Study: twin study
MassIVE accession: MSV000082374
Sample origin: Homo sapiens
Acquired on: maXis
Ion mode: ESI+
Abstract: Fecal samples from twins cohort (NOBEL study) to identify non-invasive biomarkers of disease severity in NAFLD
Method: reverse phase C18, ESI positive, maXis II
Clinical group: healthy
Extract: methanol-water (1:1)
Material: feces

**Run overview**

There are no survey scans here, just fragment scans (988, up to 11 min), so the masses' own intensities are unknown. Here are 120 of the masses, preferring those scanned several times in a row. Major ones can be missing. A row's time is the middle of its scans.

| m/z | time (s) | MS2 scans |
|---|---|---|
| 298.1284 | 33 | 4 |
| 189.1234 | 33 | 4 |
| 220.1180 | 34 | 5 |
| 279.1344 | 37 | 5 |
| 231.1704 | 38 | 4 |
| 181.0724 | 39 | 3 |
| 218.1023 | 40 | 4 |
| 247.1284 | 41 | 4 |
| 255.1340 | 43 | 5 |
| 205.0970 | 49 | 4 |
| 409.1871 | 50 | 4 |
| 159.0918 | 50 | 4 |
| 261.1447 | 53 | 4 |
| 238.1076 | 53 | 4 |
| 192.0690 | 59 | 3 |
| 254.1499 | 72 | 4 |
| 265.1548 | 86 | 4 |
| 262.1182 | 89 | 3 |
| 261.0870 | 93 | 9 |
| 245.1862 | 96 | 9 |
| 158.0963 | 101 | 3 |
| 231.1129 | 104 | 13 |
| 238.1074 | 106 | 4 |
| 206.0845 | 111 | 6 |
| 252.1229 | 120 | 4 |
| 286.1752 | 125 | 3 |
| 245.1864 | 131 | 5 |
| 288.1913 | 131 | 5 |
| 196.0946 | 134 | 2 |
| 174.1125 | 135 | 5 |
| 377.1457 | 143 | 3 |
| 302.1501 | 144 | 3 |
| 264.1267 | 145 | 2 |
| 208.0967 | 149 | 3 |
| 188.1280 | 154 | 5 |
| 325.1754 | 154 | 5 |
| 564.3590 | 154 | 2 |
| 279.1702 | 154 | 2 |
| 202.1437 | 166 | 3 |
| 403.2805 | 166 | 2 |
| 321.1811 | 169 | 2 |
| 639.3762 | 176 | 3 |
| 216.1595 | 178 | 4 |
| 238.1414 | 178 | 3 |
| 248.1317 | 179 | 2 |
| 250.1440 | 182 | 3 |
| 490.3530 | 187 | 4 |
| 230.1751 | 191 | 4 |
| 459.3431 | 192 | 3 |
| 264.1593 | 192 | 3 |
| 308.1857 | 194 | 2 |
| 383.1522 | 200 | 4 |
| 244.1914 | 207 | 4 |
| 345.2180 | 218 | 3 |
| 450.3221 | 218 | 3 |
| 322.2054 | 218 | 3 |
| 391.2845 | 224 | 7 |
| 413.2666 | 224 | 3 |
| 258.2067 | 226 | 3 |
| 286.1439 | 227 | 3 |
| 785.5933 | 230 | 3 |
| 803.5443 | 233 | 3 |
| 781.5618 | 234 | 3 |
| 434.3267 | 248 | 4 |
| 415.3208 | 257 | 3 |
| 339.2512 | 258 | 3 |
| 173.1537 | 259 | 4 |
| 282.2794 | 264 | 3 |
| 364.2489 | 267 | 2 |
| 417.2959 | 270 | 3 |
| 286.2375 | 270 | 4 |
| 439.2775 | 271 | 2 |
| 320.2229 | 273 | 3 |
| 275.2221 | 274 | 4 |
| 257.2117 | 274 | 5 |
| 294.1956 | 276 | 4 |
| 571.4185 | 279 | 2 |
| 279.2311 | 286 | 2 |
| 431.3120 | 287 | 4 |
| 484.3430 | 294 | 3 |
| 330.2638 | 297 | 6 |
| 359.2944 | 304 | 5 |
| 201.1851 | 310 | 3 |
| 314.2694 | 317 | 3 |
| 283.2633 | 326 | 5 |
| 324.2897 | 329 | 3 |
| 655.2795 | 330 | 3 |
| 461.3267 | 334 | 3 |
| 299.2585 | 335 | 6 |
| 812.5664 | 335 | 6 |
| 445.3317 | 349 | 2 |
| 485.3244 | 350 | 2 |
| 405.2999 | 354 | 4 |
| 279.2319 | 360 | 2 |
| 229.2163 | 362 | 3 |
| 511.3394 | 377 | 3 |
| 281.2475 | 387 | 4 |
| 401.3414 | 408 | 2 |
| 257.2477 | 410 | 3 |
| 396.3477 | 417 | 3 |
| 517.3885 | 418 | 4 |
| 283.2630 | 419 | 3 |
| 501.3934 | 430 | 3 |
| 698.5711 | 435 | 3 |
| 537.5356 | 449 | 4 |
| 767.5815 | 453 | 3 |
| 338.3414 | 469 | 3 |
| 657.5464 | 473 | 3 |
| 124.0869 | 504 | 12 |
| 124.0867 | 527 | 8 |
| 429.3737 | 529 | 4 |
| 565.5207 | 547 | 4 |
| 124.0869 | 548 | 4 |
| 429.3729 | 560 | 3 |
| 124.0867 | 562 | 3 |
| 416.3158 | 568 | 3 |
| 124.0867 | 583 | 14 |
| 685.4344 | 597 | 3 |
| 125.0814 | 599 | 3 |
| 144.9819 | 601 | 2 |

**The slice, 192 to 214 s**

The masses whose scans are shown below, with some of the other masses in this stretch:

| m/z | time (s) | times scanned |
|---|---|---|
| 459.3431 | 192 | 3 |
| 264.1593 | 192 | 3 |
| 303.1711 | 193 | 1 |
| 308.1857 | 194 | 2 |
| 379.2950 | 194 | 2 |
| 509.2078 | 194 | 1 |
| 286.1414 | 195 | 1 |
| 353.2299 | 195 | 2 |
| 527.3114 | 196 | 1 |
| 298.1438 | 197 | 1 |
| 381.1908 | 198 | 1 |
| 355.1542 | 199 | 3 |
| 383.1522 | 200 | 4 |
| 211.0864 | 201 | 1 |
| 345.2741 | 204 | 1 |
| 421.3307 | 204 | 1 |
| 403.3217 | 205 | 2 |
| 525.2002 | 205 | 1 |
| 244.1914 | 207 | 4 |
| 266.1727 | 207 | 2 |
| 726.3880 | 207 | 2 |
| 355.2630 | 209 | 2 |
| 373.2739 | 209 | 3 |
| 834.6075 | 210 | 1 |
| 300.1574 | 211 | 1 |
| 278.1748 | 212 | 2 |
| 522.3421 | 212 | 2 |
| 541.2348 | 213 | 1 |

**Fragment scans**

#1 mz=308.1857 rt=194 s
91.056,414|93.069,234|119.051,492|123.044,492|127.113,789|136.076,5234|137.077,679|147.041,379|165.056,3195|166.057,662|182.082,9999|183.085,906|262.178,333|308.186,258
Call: [M+H]+ of Tyr-C8:0 (C17H25NO4); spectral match. CCCCCCCC(=O)NC(Cc1ccc(O)cc1)C(=O)O. (Organic acids and derivatives > Carboxylic acids and derivatives).
Peak assignments:
123.044 C7H7O2+
136.076 C8H10NO+ tyrosine immonium
308.186 precursor

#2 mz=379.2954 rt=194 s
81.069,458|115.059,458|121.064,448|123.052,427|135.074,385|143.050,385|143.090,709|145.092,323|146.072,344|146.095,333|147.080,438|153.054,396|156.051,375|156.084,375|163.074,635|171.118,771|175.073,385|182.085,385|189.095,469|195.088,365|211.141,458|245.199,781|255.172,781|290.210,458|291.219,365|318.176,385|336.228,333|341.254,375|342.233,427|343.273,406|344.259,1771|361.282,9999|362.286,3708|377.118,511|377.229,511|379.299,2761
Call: Ion formula probably C22H39N2O3+.

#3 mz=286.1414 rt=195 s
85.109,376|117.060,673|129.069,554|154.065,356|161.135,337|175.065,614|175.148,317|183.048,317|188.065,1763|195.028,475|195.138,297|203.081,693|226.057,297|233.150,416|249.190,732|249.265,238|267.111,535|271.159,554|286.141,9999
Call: Ion formula C15H21NNaO3+; adduct and structure open. This ion alone may not settle the call.

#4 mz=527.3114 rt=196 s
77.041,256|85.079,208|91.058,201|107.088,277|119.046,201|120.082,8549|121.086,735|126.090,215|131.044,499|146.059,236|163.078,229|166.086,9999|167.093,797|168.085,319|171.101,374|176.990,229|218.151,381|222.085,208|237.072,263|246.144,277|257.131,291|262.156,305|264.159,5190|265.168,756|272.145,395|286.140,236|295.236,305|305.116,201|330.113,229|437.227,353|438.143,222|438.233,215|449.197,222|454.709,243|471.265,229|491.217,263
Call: [2M+H]+ of C15H21NO3; a weak lead is Phe-C6:0, CCCCCC(=O)NC(Cc1ccccc1)C(=O)O or something close to it. This ion alone may not settle the call.
Peak assignments:
120.082 C8H10N+
166.086 C9H12NO2+
264.159 C15H22NO3+

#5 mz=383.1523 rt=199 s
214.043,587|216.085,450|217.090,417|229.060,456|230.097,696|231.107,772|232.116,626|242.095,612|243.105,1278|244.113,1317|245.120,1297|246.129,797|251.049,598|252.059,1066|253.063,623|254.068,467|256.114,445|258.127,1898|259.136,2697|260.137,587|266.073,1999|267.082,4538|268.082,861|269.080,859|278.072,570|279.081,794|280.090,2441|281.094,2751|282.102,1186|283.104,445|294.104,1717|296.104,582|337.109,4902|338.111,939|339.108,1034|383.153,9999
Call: C22H24ClN2O2+; most likely C22H23ClN2O2 as [M+H]+. No structure assigned.

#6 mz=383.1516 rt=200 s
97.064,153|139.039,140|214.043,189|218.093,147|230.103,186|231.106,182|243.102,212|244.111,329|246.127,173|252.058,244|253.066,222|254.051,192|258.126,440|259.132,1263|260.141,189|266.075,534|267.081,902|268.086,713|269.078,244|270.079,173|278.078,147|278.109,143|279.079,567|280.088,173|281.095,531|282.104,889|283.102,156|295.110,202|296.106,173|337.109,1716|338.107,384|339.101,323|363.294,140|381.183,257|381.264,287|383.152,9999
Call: C22H24ClN2O2+; most likely C22H23ClN2O2 as [M+H]+. No structure assigned. Class: Benzazepines.
Peak assignments:
97.064 C6H9O+
243.102 C12H18ClNO2+•
244.111 C18H14N+
246.127 C18H16N+
252.058 C16H11ClN+
267.081 C17H14ClN+•
280.088 C18H15ClN+
281.095 C18H16ClN+•
282.104 C18H17ClN+
296.106 C18H17ClN2+•
337.109 C20H18ClN2O+ (C2H6O lost)
338.107 C21H19ClO2+•
339.101 C20H18ClNO2+•
383.152 precursor

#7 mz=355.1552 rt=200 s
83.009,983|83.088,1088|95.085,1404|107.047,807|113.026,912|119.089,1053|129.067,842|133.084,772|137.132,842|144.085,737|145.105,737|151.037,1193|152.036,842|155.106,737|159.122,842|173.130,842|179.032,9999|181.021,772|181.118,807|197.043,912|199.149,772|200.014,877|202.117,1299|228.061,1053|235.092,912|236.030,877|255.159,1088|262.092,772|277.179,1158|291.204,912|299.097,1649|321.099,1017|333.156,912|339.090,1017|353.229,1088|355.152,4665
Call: Ion formula probably C21H23O5+. Some main peaks are unassigned, so the spectrum may be mixed.

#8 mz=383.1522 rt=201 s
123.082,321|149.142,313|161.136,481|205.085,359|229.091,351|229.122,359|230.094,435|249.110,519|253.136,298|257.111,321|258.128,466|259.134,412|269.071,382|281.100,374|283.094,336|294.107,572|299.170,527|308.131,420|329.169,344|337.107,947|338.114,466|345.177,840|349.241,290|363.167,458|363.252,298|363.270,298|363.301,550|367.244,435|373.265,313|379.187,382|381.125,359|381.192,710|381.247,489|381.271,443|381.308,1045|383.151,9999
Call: C22H24ClN2O2+; most likely C22H23ClN2O2 as [M+H]+. No structure assigned.

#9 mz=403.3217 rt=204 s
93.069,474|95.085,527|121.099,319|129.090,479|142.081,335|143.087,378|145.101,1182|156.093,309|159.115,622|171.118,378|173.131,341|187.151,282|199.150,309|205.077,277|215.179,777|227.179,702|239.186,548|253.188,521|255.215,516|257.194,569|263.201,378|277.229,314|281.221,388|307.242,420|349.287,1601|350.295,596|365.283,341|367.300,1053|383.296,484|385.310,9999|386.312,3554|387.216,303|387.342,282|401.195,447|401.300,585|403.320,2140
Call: [M+H-2H2O]+ of C26H46O5; a weak lead is CC(CCC(O)CCO)C1CCC2C3C(O)CC4CC(O)CCC4(C)C3CC(O)C12C or something close to it. Class: Steroids and steroid derivatives.
Peak assignments:
93.069 C7H9+
95.085 C7H11+
129.090 C7H13O2+
145.101 C11H13+
215.179 C16H23+
227.179 C17H23+
307.242 C23H31+
367.300 C26H39O+ (2 H2O lost)
385.310 C26H41O2+ (H2O lost)
403.320 precursor

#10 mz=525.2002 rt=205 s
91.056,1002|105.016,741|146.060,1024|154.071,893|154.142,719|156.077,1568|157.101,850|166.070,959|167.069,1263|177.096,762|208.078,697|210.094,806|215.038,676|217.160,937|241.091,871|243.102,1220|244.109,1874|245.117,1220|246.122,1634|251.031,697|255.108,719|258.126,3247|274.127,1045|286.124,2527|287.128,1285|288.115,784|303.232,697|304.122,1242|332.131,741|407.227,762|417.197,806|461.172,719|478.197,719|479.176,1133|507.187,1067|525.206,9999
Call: By mass alone: 157.101 C12H13+, 156.077 C6H10N3O2+.

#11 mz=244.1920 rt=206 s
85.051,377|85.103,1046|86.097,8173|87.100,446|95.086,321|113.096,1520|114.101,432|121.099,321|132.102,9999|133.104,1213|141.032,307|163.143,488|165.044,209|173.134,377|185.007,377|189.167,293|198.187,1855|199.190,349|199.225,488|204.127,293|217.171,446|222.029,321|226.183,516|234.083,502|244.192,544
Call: Neutral losses: CH2O2 to 198.187. By mass alone: 132.102 C6H14NO2+, 113.096 C7H13O+, 86.097 C5H12N+. Commonly read as 86.097 (leucine or isoleucine immonium), though other structures fit.

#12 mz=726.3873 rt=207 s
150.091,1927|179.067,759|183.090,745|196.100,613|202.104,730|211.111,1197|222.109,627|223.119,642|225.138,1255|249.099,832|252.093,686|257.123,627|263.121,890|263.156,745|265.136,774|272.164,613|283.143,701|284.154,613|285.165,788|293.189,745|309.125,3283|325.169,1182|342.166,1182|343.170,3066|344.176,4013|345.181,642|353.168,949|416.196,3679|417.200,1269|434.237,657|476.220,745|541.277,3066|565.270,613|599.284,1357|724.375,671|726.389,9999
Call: Best formula C39H48FN9O4 as [M+H]+; not identified further.
Peak assignments:
150.091 C9H12NO+
196.100 C8H11FN5+
211.111 C15H15O+
222.109 C8H12N7O+
223.119 C10H15N4O2+
225.138 C15H17N2+
249.099 C8H14FN4O4+
252.093 C15H11FN3+
257.123 C8H15N7O3+•
263.156 C15H20FN2O+
284.154 C14H21FN2O3+•
285.165 C19H22FO+
325.169 C23H21N2+
342.166 C24H21FN+
353.168 C13H21N8O4+
726.389 precursor

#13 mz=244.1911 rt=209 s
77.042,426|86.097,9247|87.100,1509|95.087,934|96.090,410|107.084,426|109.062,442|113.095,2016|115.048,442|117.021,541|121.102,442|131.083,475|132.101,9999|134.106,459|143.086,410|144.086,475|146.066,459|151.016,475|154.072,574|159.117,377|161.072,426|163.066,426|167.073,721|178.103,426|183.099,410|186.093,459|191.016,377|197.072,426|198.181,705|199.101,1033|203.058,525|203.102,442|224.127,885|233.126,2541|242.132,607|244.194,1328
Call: C13H26NO3+; most likely C13H25NO3 as [M+H]+. No structure assigned. Class: Carboxylic acids and derivatives.
Structure candidates for C13H25NO3 [M+H]+, most likely first:
0.22 2-(heptanoylamino)hexanoic acid, CCCCCCC(=O)NC(CCCC)C(=O)O
0.09 Leu-C7:0, CCCCCCC(=O)NC(CC(C)C)C(=O)O (in silico)
0.05 4-methyl-2-(3-methylhexanoylamino)pentanoic acid, CCCC(C)CC(=O)NC(CC(C)C)C(=O)O
0.04 2-(3,4-dimethylpentanoylamino)-4-methylpentanoic acid, CC(C)CC(NC(=O)CC(C)C(C)C)C(=O)O
0.03 2-(heptanoylamino)-3-methylpentanoic acid, CCCCCCC(=O)NC(C(=O)O)C(C)CC (in silico)
0.57 other
Peak assignments:
86.097 C5H12N+
113.095 C7H13O+
121.102 C9H13+
132.101 C6H14NO2+

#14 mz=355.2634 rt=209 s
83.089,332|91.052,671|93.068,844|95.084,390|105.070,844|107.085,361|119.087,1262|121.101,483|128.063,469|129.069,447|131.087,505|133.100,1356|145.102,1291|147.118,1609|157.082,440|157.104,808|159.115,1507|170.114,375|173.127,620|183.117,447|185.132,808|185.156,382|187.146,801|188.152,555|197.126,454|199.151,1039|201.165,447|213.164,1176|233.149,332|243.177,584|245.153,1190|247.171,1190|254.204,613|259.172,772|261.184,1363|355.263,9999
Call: Ion formula C24H35O2+; adduct and structure open.

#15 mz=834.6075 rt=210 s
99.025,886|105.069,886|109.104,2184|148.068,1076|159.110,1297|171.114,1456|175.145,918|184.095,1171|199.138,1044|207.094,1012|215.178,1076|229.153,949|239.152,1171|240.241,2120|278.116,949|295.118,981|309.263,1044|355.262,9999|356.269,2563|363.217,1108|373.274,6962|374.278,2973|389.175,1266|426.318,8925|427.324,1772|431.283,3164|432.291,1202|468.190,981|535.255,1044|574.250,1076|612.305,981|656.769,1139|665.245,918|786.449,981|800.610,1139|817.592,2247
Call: Ion formula probably C48H84NO10+.

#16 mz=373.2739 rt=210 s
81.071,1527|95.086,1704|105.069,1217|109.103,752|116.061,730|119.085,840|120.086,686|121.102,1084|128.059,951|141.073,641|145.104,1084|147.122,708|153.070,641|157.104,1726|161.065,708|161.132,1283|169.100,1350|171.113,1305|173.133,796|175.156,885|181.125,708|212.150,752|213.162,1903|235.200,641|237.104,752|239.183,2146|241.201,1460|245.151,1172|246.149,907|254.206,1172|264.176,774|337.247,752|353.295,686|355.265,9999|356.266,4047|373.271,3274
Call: Ion formula C24H37O3+; adduct and structure open.

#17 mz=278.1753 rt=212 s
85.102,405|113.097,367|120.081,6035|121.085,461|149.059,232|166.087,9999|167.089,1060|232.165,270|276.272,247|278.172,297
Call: [M+H]+ of C16H23NO3; best candidate, uncertain: Phe-C7:0, CCCCCCC(=O)NC(Cc1ccccc1)C(=O)O. Class: Carboxylic acids and derivatives.
Structure candidates for C16H23NO3 [M+H]+, most likely first:
0.54 Phe-C7:0, CCCCCCC(=O)NC(Cc1ccccc1)C(=O)O
0.46 other
Peak assignments:
85.102 C6H13+
120.081 C8H10N+
166.087 C9H12NO2+
278.172 precursor

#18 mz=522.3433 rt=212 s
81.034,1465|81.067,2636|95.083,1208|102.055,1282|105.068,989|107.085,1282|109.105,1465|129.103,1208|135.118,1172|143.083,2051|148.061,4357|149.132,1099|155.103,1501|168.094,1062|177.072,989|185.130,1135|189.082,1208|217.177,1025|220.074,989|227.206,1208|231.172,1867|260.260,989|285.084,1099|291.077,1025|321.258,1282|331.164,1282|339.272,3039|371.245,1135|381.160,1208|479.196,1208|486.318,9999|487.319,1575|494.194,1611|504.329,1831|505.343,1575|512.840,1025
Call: Ion formula C29H48NO7+; adduct and structure open.

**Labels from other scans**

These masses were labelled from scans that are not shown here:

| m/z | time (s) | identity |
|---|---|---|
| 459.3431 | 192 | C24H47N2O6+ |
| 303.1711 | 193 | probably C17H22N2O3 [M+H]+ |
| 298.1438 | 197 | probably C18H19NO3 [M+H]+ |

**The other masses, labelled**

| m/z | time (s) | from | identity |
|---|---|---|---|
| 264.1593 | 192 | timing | probably [M+H]+ of the molecule that gives 527.3114 (tentatively Phe-C6:0 or an isomer) |
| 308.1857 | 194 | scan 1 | putatively Tyr-C8:0, C17H25NO4 [M+H]+ |
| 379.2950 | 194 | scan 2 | tentatively C22H39N2O3+ |
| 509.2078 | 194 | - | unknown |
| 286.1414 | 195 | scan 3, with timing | probably [M+Na]+ of the molecule that gives 527.3114 (tentatively Phe-C6:0 or an isomer) |
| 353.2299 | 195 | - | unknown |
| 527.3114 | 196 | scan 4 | tentatively Phe-C6:0 or an isomer, C15H21NO3 [2M+H]+ |
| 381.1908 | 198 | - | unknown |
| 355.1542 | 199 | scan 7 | tentatively C21H23O5+ (the spectrum may be mixed) |
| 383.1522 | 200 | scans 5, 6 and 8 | probably C22H23ClN2O2 [M+H]+ |
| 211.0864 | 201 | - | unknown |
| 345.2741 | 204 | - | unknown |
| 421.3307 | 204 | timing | probably [M+H-H2O]+ of the molecule that gives 403.3217 (C26H46O5) |
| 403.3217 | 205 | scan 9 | tentatively CC(CCC(O)CCO)C1CCC2C3C(O)CC4CC(O)CCC4(C)C3CC(O)C12C or an isomer, C26H46O5 [M+H-2H2O]+ |
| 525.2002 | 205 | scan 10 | unknown |
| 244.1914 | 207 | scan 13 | probably C13H25NO3 [M+H]+ |
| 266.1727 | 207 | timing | probably [M+Na]+ of the molecule that gives 244.1914 (C13H25NO3) |
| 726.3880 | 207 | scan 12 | probably C39H48FN9O4 [M+H]+ |
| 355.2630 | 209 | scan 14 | probably C24H35O2+ |
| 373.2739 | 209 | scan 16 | probably C24H37O3+ |
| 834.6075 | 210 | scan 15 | tentatively C48H84NO10+ |
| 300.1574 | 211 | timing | probably [M+Na]+ of the molecule that gives 278.1748 (tentatively Phe-C7:0) |
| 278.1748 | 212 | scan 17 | tentatively Phe-C7:0, C16H23NO3 [M+H]+ |
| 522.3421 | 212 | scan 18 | probably C29H48NO7+ |
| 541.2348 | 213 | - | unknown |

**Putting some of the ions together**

- At 196 s, 3 masses probably come from one molecule, tentatively Phe-C6:0 or an isomer (C15H21NO3): 527.3114 [2M+H]+, 264.1593 [M+H]+ and 286.1414 [M+Na]+.
- At 205 s, 2 masses probably come from one molecule, tentatively CC(CCC(O)CCO)C1CCC2C3C(O)CC4CC(O)CCC4(C)C3CC(O)C12C or an isomer (C26H46O5): 403.3217 [M+H-2H2O]+ and 421.3307 [M+H-H2O]+.
- At 207 s, 2 masses probably come from one molecule, C13H25NO3: 244.1914 [M+H]+ and 266.1727 [M+Na]+.
- At 212 s, 2 masses probably come from one molecule, tentatively Phe-C7:0 (C16H23NO3): 278.1748 [M+H]+ and 300.1574 [M+Na]+.